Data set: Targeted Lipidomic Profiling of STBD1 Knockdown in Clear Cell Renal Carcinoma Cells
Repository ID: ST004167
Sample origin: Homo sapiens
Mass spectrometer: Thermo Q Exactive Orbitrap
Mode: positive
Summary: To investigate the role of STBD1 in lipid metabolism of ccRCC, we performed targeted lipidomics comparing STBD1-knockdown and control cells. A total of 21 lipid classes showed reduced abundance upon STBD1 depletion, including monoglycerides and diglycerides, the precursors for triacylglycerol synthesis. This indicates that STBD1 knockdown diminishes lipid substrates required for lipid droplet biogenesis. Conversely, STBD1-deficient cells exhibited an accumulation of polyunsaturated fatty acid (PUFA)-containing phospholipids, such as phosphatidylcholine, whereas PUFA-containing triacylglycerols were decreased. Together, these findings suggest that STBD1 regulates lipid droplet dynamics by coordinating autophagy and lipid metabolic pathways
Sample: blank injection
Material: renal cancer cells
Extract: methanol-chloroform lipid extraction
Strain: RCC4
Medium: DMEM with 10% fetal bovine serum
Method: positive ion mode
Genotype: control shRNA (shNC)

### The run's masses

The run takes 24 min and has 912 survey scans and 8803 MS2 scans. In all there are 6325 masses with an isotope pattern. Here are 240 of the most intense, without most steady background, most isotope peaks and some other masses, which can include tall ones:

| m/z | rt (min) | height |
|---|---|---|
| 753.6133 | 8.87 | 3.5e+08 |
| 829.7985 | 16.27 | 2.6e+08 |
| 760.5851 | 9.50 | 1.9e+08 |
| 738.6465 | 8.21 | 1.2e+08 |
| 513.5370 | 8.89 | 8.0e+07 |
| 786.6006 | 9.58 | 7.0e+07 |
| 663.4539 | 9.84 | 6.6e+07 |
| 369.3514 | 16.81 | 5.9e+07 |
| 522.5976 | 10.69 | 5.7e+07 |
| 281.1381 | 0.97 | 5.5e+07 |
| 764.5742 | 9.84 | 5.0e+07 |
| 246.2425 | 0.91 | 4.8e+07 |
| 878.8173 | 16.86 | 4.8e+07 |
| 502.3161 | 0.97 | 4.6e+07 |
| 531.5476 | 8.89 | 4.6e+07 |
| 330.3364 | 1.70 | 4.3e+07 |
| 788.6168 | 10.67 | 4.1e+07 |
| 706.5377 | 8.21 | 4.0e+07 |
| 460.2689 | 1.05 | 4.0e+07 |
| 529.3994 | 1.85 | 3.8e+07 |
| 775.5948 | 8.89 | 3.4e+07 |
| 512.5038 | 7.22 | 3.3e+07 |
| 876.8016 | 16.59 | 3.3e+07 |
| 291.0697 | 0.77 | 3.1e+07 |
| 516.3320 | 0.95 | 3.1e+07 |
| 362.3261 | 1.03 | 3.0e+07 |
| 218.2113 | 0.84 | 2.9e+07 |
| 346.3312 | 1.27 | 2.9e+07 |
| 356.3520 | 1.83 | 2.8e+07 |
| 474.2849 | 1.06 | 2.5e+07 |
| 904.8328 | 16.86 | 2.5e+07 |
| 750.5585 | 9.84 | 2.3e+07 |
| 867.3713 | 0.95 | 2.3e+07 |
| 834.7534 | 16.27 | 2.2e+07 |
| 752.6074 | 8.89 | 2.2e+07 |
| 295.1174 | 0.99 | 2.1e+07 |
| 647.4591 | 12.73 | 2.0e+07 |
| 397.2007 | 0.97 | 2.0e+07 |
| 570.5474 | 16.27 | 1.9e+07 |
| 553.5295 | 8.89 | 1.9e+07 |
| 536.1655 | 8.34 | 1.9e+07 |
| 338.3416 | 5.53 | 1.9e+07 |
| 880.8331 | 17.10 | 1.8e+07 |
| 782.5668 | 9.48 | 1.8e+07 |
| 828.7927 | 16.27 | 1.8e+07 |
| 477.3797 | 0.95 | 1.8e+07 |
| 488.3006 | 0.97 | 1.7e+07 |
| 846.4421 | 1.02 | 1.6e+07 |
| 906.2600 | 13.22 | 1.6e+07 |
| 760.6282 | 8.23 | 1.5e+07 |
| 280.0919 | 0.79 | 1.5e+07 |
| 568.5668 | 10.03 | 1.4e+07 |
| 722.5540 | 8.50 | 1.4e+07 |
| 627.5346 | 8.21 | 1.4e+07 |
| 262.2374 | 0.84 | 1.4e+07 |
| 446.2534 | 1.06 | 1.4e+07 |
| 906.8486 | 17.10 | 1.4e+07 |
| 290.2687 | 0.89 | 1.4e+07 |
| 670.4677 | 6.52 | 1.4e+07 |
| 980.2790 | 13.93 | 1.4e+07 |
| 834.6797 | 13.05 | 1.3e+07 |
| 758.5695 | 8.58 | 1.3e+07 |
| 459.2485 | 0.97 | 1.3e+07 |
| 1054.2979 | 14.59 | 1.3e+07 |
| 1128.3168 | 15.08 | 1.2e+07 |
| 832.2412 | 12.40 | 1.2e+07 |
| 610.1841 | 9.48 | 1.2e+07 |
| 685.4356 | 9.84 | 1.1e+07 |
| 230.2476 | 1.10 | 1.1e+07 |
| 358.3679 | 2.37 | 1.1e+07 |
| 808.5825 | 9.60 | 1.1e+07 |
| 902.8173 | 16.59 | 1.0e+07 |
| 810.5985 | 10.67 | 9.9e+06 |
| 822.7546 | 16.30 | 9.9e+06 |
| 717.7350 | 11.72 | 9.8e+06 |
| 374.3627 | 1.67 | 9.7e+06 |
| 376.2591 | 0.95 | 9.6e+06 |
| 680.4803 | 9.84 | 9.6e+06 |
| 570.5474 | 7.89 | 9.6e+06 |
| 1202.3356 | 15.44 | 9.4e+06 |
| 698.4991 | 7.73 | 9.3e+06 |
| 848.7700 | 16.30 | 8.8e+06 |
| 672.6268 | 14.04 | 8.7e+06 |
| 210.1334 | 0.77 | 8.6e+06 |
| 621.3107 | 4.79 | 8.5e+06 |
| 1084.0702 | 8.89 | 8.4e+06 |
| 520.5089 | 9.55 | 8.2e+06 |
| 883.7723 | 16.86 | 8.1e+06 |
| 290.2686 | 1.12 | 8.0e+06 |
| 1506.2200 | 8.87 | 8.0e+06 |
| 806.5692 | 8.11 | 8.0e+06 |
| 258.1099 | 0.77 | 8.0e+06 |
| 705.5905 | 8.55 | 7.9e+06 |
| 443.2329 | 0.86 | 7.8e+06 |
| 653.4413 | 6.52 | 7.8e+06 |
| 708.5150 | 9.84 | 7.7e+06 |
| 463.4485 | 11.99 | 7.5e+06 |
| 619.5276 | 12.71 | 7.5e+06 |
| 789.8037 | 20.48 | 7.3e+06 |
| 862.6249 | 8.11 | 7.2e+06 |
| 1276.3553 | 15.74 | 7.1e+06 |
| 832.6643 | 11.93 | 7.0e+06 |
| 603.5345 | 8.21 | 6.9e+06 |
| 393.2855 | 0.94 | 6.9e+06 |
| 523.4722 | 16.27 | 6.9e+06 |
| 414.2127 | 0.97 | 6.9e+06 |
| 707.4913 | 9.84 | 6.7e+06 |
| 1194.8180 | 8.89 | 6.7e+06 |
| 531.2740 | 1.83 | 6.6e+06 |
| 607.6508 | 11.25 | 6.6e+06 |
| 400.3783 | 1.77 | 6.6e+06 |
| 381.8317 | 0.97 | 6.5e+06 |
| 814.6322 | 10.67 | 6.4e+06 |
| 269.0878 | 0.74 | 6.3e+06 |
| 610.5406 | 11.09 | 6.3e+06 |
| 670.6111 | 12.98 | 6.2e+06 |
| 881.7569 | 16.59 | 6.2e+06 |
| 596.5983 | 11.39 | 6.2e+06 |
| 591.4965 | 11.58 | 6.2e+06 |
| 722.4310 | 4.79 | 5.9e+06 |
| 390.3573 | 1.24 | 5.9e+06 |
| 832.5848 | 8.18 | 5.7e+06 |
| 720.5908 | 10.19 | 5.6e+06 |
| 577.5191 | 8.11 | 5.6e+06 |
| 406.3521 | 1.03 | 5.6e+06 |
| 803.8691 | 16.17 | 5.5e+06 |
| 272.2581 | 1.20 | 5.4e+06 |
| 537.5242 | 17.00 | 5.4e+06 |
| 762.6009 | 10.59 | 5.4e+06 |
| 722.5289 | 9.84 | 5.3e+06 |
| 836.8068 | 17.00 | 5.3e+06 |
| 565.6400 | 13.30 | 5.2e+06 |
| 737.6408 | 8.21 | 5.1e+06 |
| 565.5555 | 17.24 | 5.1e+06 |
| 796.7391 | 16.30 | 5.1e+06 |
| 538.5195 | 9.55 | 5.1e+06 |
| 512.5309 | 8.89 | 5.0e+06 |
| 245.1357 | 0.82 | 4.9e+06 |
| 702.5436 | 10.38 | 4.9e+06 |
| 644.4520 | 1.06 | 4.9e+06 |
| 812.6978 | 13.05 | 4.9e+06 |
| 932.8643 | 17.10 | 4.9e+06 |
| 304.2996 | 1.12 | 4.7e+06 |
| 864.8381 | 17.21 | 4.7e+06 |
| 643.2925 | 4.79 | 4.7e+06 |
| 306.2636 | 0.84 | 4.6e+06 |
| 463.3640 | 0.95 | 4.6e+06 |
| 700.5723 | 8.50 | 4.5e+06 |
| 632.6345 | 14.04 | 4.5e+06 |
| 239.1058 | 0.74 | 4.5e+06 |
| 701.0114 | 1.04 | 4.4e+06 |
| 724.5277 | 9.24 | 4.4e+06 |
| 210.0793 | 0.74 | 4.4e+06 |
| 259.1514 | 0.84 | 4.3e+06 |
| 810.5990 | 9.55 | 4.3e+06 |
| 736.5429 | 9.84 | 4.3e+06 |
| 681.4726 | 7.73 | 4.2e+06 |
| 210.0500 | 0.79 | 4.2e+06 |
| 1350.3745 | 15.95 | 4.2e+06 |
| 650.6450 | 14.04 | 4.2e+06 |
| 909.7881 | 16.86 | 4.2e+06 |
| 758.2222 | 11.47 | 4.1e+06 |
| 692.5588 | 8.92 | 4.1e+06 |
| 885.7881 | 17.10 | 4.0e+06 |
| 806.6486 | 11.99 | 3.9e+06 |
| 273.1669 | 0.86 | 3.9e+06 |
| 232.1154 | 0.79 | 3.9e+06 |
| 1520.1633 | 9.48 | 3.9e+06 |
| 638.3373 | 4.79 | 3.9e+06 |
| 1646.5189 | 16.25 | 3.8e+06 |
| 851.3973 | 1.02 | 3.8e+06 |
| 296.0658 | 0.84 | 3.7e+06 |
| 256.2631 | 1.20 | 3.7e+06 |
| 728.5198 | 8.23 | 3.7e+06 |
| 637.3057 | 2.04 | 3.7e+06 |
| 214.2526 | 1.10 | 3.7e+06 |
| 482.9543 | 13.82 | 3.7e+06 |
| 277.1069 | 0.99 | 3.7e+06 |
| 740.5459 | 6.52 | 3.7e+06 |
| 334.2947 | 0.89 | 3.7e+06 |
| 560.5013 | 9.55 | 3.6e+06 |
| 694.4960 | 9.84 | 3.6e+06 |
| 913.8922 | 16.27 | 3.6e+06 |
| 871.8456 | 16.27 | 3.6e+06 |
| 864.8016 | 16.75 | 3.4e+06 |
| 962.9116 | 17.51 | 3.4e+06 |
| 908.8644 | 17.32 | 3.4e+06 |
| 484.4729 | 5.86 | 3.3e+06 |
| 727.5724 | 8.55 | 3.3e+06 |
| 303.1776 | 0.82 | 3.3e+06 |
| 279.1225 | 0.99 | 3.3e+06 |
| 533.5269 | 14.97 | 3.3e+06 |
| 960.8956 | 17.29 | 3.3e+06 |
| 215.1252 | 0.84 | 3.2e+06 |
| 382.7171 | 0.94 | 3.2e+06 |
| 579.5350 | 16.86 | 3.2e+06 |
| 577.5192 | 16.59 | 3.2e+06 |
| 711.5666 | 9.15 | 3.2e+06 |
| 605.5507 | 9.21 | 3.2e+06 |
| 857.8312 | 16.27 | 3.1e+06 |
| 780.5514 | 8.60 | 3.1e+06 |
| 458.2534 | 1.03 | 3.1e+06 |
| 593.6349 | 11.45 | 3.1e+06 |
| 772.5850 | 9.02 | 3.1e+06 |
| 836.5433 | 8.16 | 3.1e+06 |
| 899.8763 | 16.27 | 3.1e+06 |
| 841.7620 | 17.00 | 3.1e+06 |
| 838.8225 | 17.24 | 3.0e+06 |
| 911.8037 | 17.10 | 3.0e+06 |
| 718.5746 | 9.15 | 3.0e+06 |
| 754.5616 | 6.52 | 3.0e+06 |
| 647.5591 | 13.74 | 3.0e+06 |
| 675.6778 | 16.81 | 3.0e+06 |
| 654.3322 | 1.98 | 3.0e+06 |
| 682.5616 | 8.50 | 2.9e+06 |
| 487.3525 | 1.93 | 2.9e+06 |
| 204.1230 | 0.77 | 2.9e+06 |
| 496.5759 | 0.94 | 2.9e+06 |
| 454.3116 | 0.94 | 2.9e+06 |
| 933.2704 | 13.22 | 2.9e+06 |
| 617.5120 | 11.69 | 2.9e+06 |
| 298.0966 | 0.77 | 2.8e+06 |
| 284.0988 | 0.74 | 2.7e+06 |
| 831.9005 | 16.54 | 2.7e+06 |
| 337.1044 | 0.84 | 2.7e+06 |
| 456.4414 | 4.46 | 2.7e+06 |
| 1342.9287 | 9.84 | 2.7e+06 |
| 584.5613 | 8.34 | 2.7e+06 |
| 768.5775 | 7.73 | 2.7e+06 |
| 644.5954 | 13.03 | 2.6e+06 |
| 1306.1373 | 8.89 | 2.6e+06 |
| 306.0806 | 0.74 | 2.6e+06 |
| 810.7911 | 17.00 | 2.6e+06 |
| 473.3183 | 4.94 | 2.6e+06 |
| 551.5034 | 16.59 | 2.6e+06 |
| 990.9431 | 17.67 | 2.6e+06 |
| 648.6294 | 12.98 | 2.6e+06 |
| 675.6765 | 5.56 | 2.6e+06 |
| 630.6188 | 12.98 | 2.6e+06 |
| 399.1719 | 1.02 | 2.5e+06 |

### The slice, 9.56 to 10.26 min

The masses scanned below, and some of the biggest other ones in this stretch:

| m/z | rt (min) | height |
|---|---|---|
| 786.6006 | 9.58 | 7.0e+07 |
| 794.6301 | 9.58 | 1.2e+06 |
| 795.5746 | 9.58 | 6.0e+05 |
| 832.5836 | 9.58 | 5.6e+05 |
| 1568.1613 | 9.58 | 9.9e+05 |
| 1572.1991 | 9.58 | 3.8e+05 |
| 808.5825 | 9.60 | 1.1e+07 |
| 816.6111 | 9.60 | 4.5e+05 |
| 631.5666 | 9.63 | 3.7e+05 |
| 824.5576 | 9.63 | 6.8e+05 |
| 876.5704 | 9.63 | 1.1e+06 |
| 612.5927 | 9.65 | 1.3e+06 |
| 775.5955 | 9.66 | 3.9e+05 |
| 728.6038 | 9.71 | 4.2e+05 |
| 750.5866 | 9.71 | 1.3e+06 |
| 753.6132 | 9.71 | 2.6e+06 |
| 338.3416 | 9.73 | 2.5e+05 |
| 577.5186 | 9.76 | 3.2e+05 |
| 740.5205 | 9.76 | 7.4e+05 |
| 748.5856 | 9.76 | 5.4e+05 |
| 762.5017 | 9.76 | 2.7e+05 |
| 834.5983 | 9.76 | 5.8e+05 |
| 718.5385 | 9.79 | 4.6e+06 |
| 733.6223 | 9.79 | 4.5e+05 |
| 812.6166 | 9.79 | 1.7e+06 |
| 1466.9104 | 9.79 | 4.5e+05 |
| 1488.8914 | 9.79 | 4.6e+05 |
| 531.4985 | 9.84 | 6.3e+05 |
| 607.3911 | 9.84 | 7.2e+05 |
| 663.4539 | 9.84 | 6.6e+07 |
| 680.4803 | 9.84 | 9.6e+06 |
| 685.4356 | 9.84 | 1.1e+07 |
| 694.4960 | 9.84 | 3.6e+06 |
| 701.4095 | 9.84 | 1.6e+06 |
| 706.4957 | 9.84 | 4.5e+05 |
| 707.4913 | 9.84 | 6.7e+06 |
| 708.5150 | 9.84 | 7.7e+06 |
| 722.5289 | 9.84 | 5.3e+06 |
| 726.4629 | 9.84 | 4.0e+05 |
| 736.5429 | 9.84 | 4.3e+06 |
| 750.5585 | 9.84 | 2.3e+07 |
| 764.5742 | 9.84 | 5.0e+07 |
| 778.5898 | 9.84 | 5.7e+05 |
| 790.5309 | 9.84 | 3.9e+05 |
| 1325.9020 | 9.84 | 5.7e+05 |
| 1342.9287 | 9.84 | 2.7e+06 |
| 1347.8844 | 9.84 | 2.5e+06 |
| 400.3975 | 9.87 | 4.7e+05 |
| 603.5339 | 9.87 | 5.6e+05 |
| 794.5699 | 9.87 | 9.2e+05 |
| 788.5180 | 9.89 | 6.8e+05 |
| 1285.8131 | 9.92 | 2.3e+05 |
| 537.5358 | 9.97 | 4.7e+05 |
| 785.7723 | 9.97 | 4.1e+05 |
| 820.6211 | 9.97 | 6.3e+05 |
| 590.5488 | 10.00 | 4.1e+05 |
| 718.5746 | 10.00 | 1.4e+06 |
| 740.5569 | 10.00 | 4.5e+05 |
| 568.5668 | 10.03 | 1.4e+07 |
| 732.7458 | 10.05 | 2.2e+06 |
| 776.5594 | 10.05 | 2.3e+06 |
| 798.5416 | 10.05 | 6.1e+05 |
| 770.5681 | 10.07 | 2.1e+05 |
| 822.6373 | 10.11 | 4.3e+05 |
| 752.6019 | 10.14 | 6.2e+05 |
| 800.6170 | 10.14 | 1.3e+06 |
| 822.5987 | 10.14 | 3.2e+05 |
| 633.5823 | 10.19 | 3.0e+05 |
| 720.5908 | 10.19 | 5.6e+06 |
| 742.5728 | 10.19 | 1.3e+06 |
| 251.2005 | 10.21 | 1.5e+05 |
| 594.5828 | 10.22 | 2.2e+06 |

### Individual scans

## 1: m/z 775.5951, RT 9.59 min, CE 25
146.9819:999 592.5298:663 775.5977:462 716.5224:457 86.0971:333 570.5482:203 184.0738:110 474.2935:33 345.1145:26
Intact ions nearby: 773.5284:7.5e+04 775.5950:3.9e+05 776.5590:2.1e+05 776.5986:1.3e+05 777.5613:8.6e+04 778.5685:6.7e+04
Best ion formula, uncertain: C42H84N2O8P+. Another ion of the same compound would help confirm this.

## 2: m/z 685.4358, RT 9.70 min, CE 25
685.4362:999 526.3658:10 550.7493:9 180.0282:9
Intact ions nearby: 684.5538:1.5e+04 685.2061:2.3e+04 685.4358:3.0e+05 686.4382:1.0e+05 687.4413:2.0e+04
The ion is C42H63NaO4P+. Another ion of the same compound would help confirm this.

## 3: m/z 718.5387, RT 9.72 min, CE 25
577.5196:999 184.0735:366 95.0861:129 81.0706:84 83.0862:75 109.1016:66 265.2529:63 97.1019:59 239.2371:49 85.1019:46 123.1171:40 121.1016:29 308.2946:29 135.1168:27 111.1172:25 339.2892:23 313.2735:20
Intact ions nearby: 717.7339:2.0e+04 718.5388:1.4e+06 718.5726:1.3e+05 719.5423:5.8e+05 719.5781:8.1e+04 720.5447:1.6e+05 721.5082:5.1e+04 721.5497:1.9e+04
The ion is C39H77NO8P+.

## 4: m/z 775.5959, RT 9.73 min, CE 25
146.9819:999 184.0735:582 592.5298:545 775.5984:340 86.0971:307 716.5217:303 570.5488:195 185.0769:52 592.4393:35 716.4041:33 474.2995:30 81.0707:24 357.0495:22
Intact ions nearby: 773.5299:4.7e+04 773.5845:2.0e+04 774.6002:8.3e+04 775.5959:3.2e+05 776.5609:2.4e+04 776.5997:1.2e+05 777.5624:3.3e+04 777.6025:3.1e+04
The ion is C42H84N2O8P+. Another ion of the same compound would help confirm this.

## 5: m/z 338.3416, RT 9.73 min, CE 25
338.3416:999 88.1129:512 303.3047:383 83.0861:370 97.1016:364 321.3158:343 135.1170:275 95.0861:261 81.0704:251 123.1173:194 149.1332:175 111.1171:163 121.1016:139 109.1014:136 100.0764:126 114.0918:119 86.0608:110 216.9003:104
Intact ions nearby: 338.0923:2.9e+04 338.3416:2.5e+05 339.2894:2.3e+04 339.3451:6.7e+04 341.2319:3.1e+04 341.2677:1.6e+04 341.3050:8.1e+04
Likely the lipid FA 22:1 amide (C22H43NO, [M+H]+). Estimated probability 0.82.
Annotated peaks:
- 338.3416: C22H44NO+ precursor
- 321.3158: C22H41O+
- 149.1332: C11H17+
- 135.1170: C10H15+
- 123.1173: C9H15+
- 121.1016: C9H13+
- 114.0918: C6H12NO+
- 111.1171: C8H15+
- 109.1014: C8H13+
- 100.0764: C5H10NO+
- 97.1016: C7H13+
- 95.0861: C7H11+
- 88.1129: C5H14N+
- 86.0608: C4H8NO+
- 83.0861: C6H11+
- 81.0704: C6H9+

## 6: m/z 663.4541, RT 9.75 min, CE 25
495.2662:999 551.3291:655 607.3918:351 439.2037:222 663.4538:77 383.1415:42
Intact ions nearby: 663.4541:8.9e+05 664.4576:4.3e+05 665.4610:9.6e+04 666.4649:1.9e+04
Elutes with scan 2, and together they fit one molecule, C42H63O4P, as [M+Na]+ there and [M+H]+ here. That would make the ion C42H64O4P+.

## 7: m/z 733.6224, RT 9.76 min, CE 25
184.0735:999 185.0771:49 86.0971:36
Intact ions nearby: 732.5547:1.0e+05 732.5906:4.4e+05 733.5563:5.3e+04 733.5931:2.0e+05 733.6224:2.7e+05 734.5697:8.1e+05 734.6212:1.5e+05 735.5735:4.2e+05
Ion C41H86N2O6P+, likely [M+H]+ of C41H85N2O6P; structure open. Estimated probability 1.00. Likely class: Sphingolipids.
Annotated peaks:
- 184.0735: C5H15NO4P+

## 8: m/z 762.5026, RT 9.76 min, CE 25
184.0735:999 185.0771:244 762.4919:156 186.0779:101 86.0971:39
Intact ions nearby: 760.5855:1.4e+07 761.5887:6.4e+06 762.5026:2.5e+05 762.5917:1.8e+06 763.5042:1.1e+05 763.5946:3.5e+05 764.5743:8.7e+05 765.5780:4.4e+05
Appears at about the same time as scan 3, and the two masses fit one molecule, C39H76NO8P, as [M+H]+ there and [M+2Na-H]+ here. Going by this scan only: Best ion formula, uncertain: C41H74NNaO8P+. Estimated probability 0.78. Likely class: Glycerophospholipids. The spectrum may be mixed.

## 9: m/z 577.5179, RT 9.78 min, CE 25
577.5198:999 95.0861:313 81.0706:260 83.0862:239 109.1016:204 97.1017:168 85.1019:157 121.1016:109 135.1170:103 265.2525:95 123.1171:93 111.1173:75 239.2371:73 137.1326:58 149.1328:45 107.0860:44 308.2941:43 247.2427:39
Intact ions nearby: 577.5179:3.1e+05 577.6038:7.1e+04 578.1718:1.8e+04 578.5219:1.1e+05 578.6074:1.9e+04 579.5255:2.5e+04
The ion is C37H69O4+. Estimated probability 1.00.
Annotated peaks:
- 577.5198: C37H69O4+ precursor
- 247.2427: C18H31+
- 239.2371: C16H31O+
- 149.1328: C11H17+
- 137.1326: C10H17+
- 135.1170: C10H15+
- 123.1171: C9H15+
- 121.1016: C9H13+
- 111.1173: C8H15+
- 109.1016: C8H13+
- 107.0860: C8H11+
- 97.1017: C7H13+
- 95.0861: C7H11+
- 85.1019: C6H13+
- 83.0862: C6H11+
- 81.0706: C6H9+

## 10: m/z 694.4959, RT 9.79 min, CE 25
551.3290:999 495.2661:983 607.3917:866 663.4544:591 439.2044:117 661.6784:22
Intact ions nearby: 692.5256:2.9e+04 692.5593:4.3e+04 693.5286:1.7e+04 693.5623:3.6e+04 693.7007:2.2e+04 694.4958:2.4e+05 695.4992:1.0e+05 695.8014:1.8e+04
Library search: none. Tentative formulas, best first: C45H64N3O3+, score 0.19.

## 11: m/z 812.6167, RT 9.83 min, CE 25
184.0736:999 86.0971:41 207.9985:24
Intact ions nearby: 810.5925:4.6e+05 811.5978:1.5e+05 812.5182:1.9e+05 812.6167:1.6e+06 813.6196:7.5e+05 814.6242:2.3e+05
Level 3: PC 38:3 | C46H86NO8P | [M+H]+.
Annotated peaks:
- 184.0736: C5H15NO4P+
- 86.0971: C5H12N+

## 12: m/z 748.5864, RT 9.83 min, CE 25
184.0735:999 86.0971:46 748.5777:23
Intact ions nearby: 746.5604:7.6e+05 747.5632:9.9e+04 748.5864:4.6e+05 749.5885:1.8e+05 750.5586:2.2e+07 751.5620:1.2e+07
Level 3: PC 33:0 | C41H82NO8P | [M+H]+.
Annotated peaks:
- 184.0735: C5H15NO4P+
- 86.0971: C5H12N+

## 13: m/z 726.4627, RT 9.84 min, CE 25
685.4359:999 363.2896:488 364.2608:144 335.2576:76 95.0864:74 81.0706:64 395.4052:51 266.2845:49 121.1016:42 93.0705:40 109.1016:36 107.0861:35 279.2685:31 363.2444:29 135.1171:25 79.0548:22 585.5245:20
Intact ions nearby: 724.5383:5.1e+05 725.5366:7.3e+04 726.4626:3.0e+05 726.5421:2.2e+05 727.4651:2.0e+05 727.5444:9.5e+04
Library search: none. Formula: undetermined. By mass alone: 95.0864 C7H11+, 81.0706 C6H9+.

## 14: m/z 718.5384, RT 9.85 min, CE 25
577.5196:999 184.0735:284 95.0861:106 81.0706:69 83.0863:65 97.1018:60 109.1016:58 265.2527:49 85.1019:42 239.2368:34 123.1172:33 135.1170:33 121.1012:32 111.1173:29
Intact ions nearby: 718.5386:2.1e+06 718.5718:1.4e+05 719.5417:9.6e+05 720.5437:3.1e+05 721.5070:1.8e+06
The ion is C39H77NO8P+.

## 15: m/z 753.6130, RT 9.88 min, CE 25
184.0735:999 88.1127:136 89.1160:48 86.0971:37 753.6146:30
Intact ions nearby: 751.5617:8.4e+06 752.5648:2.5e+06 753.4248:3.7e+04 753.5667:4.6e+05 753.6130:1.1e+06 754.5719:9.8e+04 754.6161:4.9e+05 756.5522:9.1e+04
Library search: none. Tentative formulas, best first: C40H86N2O8P+, score 0.09. By mass alone: 88.1127 C5H14N+.

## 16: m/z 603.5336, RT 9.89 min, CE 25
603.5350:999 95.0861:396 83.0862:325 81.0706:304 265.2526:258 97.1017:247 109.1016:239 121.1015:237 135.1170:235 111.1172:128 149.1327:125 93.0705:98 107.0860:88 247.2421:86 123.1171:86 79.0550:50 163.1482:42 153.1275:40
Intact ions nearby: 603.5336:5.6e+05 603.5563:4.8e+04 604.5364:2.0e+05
The ion is C39H71O4+. Estimated probability 1.00.
Annotated peaks:
- 603.5350: C39H71O4+ precursor
- 163.1482: C12H19+
- 153.1275: C10H17O+
- 149.1327: C11H17+
- 135.1170: C10H15+
- 123.1171: C9H15+
- 121.1015: C9H13+
- 111.1172: C8H15+
- 109.1016: C8H13+
- 107.0860: C8H11+
- 97.1017: C7H13+
- 95.0861: C7H11+
- 93.0705: C7H9+
- 83.0862: C6H11+
- 81.0706: C6H9+
- 79.0550: C6H7+

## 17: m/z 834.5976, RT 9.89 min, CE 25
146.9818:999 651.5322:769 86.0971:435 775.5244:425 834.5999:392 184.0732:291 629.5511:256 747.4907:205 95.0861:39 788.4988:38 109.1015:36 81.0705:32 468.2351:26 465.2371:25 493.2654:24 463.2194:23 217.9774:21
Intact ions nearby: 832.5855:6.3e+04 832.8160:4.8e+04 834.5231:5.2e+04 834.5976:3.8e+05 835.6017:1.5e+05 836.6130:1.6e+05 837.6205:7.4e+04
Comes out with scan 11, and together they fit one molecule, C46H86NO8P, as [M+H]+ there and [M+Na]+ here. That would make the ion C46H86NNaO8P+.
Annotated peaks:
- 834.5999: C46H86NNaO8P+ precursor
- 629.5511: C39H74NaO4+
- 146.9818: C2H5NaO4P+
- 86.0971: C5H12N+

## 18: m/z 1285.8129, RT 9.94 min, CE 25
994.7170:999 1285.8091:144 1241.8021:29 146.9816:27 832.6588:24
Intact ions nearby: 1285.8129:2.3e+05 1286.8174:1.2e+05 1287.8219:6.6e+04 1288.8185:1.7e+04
Ion C65H118N2NaO21+, likely [M+Na]+ of C65H118N2O21; structure open. Another ion of the same compound would help confirm this. Estimated probability 0.91.

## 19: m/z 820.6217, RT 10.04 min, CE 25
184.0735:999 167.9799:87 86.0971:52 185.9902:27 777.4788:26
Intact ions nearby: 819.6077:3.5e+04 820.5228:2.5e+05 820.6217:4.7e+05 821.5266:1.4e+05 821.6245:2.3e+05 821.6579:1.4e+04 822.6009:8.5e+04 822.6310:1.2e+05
[M+H]+ of PC O-40:6, C48H86NO7P (rule-based lipid annotation). Sum composition; the individual chains are not resolved.
Annotated peaks:
- 184.0735: C5H15NO4P+
- 86.0971: C5H12N+

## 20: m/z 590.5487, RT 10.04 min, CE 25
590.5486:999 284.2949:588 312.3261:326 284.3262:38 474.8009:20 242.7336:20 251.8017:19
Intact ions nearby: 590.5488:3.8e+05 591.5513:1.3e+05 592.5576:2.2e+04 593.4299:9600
The ion is C36H73NNaO3+. Another ion of the same compound would help confirm this.

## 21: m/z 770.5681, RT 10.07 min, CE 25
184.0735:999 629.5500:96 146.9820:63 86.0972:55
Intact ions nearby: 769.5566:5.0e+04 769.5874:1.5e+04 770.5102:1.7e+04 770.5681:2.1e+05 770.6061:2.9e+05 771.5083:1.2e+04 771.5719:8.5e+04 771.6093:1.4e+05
The ion is C43H81NO8P+. Estimated probability 1.00.
Annotated peaks:
- 184.0735: C5H15NO4P+
- 86.0972: C5H12N+

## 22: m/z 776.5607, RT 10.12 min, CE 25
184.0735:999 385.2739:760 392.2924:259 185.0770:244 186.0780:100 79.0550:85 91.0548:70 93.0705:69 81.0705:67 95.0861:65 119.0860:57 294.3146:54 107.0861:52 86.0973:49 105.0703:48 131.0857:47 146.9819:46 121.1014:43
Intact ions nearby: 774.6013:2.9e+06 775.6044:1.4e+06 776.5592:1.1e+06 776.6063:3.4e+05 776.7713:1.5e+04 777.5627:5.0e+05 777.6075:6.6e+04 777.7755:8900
The ion is C45H79NO7P+. Estimated probability 0.99.
Annotated peaks:
- 385.2739: C18H42O6P+
- 184.0735: C5H15NO4P+
- 131.0857: C10H11+
- 121.1014: C9H13+
- 119.0860: C9H11+
- 107.0861: C8H11+
- 105.0703: C8H9+
- 95.0861: C7H11+
- 93.0705: C7H9+
- 91.0548: C7H7+
- 86.0973: C5H12N+
- 81.0705: C6H9+
- 79.0550: C6H7+

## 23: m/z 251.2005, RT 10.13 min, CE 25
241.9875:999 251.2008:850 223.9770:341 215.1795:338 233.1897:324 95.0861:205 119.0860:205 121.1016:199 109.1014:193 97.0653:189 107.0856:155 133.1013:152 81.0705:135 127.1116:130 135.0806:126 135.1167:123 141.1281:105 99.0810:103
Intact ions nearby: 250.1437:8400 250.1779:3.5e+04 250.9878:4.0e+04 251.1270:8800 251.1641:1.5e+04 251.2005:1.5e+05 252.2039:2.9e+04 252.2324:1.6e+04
The ion is C16H27O2+. Estimated probability 0.91.
Annotated peaks:
- 251.2008: C16H27O2+ precursor
- 215.1795: C16H23+
- 141.1281: C9H17O+
- 135.1167: C10H15+
- 135.0806: C9H11O+
- 133.1013: C10H13+
- 127.1116: C8H15O+
- 121.1016: C9H13+
- 119.0860: C9H11+
- 109.1014: C8H13+
- 107.0856: C8H11+
- 99.0810: C6H11O+
- 97.0653: C6H9O+
- 95.0861: C7H11+
- 81.0705: C6H9+

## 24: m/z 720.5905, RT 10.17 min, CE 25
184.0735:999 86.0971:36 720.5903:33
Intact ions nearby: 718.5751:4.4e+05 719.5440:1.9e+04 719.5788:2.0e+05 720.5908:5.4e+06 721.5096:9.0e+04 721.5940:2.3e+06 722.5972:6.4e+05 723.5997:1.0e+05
The ion is C40H83NO7P+. Estimated probability 1.00. Likely class: Glycerophospholipids.
Annotated peaks:
- 720.5903: C40H83NO7P+ precursor
- 184.0735: C5H15NO4P+

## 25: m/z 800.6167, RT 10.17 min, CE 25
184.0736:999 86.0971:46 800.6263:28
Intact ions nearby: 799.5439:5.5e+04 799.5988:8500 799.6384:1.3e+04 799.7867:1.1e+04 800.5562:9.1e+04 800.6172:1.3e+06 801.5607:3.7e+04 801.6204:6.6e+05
Ion C45H87NO8P+, likely [M+H]+ of C45H86NO8P; structure open. Estimated probability 0.98. Likely class: Glycerophospholipids.
Annotated peaks:
- 800.6263: C45H87NO8P+ precursor
- 184.0736: C5H15NO4P+
- 86.0971: C5H12N+

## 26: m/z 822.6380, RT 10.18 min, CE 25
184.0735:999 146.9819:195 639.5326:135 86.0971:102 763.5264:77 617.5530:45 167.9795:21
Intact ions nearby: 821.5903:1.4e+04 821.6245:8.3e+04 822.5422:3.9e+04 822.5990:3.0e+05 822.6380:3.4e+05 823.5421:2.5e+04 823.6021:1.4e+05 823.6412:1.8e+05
Ion C48H89NO7P+, likely [M+H]+ of C48H88NO7P; structure open. Estimated probability 0.96. Likely class: Glycerophospholipids.
Annotated peaks:
- 617.5530: C40H73O4+
- 184.0735: C5H15NO4P+
- 86.0971: C5H12N+

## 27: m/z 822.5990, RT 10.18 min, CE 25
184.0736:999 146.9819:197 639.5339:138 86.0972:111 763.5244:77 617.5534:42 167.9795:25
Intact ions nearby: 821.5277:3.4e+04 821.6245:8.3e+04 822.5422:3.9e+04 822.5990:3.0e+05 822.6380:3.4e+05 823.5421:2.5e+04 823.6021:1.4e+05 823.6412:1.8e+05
Appears at about the same time as scan 25, and together they fit one molecule, C45H86NO8P, as [M+H]+ there and [M+Na]+ here. So this ion is probably C45H86NNaO8P+.
Annotated peaks:
- 617.5534: C40H73O4+
- 146.9819: C2H5NaO4P+
- 86.0972: C5H12N+

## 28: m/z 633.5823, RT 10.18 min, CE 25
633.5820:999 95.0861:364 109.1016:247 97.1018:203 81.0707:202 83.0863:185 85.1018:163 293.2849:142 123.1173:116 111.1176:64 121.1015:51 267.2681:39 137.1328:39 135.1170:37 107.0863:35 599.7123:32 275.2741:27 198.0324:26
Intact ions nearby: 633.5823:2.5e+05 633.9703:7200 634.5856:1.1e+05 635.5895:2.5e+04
Ion C41H77O4+, likely [M+H-H2O]+ of C41H78O5; structure open. Estimated probability 0.92. Likely class: Glycerolipids.
Annotated peaks:
- 633.5820: C41H77O4+ precursor
- 293.2849: C20H37O+
- 275.2741: C20H35+
- 137.1328: C10H17+
- 135.1170: C10H15+
- 123.1173: C9H15+
- 121.1015: C9H13+
- 111.1176: C8H15+
- 109.1016: C8H13+
- 107.0863: C8H11+
- 97.1018: C7H13+
- 95.0861: C7H11+
- 85.1018: C6H13+
- 83.0863: C6H11+
- 81.0707: C6H9+

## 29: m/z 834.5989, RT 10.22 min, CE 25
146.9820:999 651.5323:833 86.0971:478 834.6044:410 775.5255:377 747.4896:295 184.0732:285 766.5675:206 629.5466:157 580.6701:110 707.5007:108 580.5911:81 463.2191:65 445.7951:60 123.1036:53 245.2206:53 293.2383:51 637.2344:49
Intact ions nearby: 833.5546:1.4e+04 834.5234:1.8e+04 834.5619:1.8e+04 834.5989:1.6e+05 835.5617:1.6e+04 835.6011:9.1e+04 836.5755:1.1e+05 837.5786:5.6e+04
This mass peaks at the same time as that of scan 11, and together they fit one molecule, C46H86NO8P, as [M+H]+ there and [M+Na]+ here. Lipid PC 38:3 (C46H86NO8P, [M+Na]+); chains and positions are not fixed. Another ion of the same compound would help confirm this. Estimated probability 0.90.
Annotated peaks:
- 834.6044: C46H86NNaO8P+ precursor
- 707.5007: C39H73NaO7P+
- 146.9820: C2H5NaO4P+
- 86.0971: C5H12N+

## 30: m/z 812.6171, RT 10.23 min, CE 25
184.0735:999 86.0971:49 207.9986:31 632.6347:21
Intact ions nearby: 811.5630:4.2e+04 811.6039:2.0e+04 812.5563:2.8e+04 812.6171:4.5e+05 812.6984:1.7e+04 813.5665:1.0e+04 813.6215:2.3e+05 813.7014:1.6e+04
[M+H]+ of PC 38:3, C46H86NO8P (rule-based lipid annotation).
Annotated peaks:
- 184.0735: C5H15NO4P+
- 86.0971: C5H12N+

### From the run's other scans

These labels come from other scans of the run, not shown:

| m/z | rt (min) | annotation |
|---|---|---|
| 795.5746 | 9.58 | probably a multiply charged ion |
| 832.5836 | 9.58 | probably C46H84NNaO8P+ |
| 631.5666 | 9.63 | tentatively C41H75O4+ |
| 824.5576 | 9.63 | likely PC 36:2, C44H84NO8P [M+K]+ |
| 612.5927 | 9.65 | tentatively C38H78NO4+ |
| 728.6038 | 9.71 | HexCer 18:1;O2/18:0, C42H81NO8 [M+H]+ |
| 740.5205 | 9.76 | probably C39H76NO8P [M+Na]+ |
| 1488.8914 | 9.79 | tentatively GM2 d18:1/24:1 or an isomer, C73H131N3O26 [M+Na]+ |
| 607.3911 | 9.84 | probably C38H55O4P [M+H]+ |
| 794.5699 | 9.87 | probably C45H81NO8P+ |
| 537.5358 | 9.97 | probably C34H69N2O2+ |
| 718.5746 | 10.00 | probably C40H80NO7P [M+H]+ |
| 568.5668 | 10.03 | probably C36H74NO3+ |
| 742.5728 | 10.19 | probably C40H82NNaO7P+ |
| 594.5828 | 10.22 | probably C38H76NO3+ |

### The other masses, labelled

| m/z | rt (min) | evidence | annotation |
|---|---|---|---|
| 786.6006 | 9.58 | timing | probably [M+H]+ of the molecule that gives 824.5576 (likely PC 36:2) |
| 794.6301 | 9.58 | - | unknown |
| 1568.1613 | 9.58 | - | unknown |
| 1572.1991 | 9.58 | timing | probably [2M+H]+ of the molecule that gives 824.5576 (likely PC 36:2) |
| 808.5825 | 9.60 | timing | probably [M+Na]+ of the molecule that gives 824.5576 (likely PC 36:2) |
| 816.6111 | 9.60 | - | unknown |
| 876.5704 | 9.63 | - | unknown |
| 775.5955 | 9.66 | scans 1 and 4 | tentatively C42H84N2O8P+ |
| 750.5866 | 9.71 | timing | probably [M+Na]+ of the molecule that gives 728.6038 (HexCer 18:1;O2/18:0) |
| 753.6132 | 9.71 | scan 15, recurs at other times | unknown (perhaps background, or a peak's tail) |
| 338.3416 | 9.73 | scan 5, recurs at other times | likely FA 22:1 amide, C22H43NO [M+H]+, usually a lab contaminant (perhaps background, or a peak's tail) |
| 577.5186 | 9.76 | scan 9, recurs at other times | C37H69O4+ (perhaps background, or a peak's tail) |
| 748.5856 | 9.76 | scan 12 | PC 33:0, C41H82NO8P [M+H]+ |
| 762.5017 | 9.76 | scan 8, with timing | tentatively C41H74NNaO8P+ (the spectrum may be mixed), though it may just be [M+2Na-H]+ of the molecule that gives 740.5205 (C39H76NO8P) |
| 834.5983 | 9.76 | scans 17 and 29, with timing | probably [M+Na]+ of the molecule that gives 812.6166 (PC 38:3) |
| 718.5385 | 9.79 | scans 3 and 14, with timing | probably [M+H]+ of the molecule that gives 740.5205 (C39H76NO8P) |
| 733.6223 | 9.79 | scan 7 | probably C41H85N2O6P [M+H]+ |
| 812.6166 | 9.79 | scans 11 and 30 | PC 38:3, C46H86NO8P [M+H]+ |
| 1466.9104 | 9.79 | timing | probably [M+H]+ of the molecule that gives 1488.8914 (tentatively GM2 d18:1/24:1 or an isomer) |
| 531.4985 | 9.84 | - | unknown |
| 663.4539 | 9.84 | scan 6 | probably C42H64O4P+, which with 685.4356, 680.4803, 701.4095, 1325.9020, 1347.8844 and 1342.9287 fits [M+H]+ of C42H63O4P |
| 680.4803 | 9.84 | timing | probably [M+NH4]+ of the molecule that gives 663.4539 (C42H63O4P) |
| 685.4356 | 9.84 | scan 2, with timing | probably [M+Na]+ of the molecule that gives 663.4539 (C42H63O4P) |
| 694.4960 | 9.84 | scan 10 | unknown |
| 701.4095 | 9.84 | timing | probably [M+K]+ of the molecule that gives 663.4539 (C42H63O4P) |
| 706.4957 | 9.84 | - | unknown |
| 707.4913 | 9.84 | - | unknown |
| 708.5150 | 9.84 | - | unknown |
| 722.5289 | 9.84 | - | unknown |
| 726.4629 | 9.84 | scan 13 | unknown |
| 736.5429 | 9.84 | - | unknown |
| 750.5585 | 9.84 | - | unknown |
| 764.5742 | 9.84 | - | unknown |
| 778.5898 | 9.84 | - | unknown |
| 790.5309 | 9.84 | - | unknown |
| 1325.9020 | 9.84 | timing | probably [2M+H]+ of the molecule that gives 663.4539 (C42H63O4P) |
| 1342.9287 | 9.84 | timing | probably [2M+NH4]+ of the molecule that gives 663.4539 (C42H63O4P) |
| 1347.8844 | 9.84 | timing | probably [2M+Na]+ of the molecule that gives 663.4539 (C42H63O4P) |
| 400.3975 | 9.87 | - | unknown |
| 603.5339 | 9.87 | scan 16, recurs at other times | C39H71O4+ (perhaps background, or a peak's tail) |
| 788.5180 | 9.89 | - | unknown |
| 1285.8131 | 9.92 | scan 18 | probably C65H118N2O21 [M+Na]+ |
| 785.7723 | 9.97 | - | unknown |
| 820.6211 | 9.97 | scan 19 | PC O-40:6, C48H86NO7P [M+H]+ |
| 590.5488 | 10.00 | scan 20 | probably C36H73NNaO3+ |
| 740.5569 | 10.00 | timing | probably [M+Na]+ of the molecule that gives 718.5746 (C40H80NO7P) |
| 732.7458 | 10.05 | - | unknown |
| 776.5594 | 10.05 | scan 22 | C45H79NO7P+ |
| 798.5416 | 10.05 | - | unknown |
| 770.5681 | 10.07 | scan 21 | C43H81NO8P+ |
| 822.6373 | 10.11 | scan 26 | probably C48H88NO7P [M+H]+ |
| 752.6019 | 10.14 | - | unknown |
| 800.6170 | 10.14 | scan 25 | probably C45H86NO8P [M+H]+ |
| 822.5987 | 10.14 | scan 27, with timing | probably [M+Na]+ of the molecule that gives 800.6170 (C45H86NO8P) |
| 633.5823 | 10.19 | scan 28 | probably C41H78O5 [M+H-H2O]+ |
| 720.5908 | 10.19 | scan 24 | C40H83NO7P+ |
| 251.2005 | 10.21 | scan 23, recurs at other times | C16H27O2+ (perhaps background, or a peak's tail) |

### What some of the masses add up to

- At 9.63 min, 4 masses probably come from one molecule, likely PC 36:2 (C44H84NO8P): 824.5576 [M+K]+, 786.6006 [M+H]+, 808.5825 [M+Na]+ and 1572.1991 [2M+H]+.
- At 9.71 min, 2 masses probably come from one molecule, HexCer 18:1;O2/18:0 (C42H81NO8): 728.6038 [M+H]+ and 750.5866 [M+Na]+.
- At 9.76 min, 2 masses probably come from one molecule, C39H76NO8P: 740.5205 [M+Na]+ and 718.5385 [M+H]+.
- At 9.79 min, 2 masses probably come from one molecule, PC 38:3 (C46H86NO8P): 812.6166 [M+H]+ and 834.5983 [M+Na]+.
- At 9.79 min, 2 masses probably come from one molecule, tentatively GM2 d18:1/24:1 or an isomer (C73H131N3O26): 1488.8914 [M+Na]+ and 1466.9104 [M+H]+.
- At 9.84 min, 7 masses probably come from one molecule, C42H63O4P: 663.4539 [M+H]+, 685.4356 [M+Na]+, 680.4803 [M+NH4]+, 701.4095 [M+K]+, 1325.9020 [2M+H]+, 1347.8844 [2M+Na]+ and 1342.9287 [2M+NH4]+.
- At 10.00 min, 2 masses probably come from one molecule, C40H80NO7P: 718.5746 [M+H]+ and 740.5569 [M+Na]+.
- At 10.14 min, 2 masses probably come from one molecule, C45H86NO8P: 800.6170 [M+H]+ and 822.5987 [M+Na]+.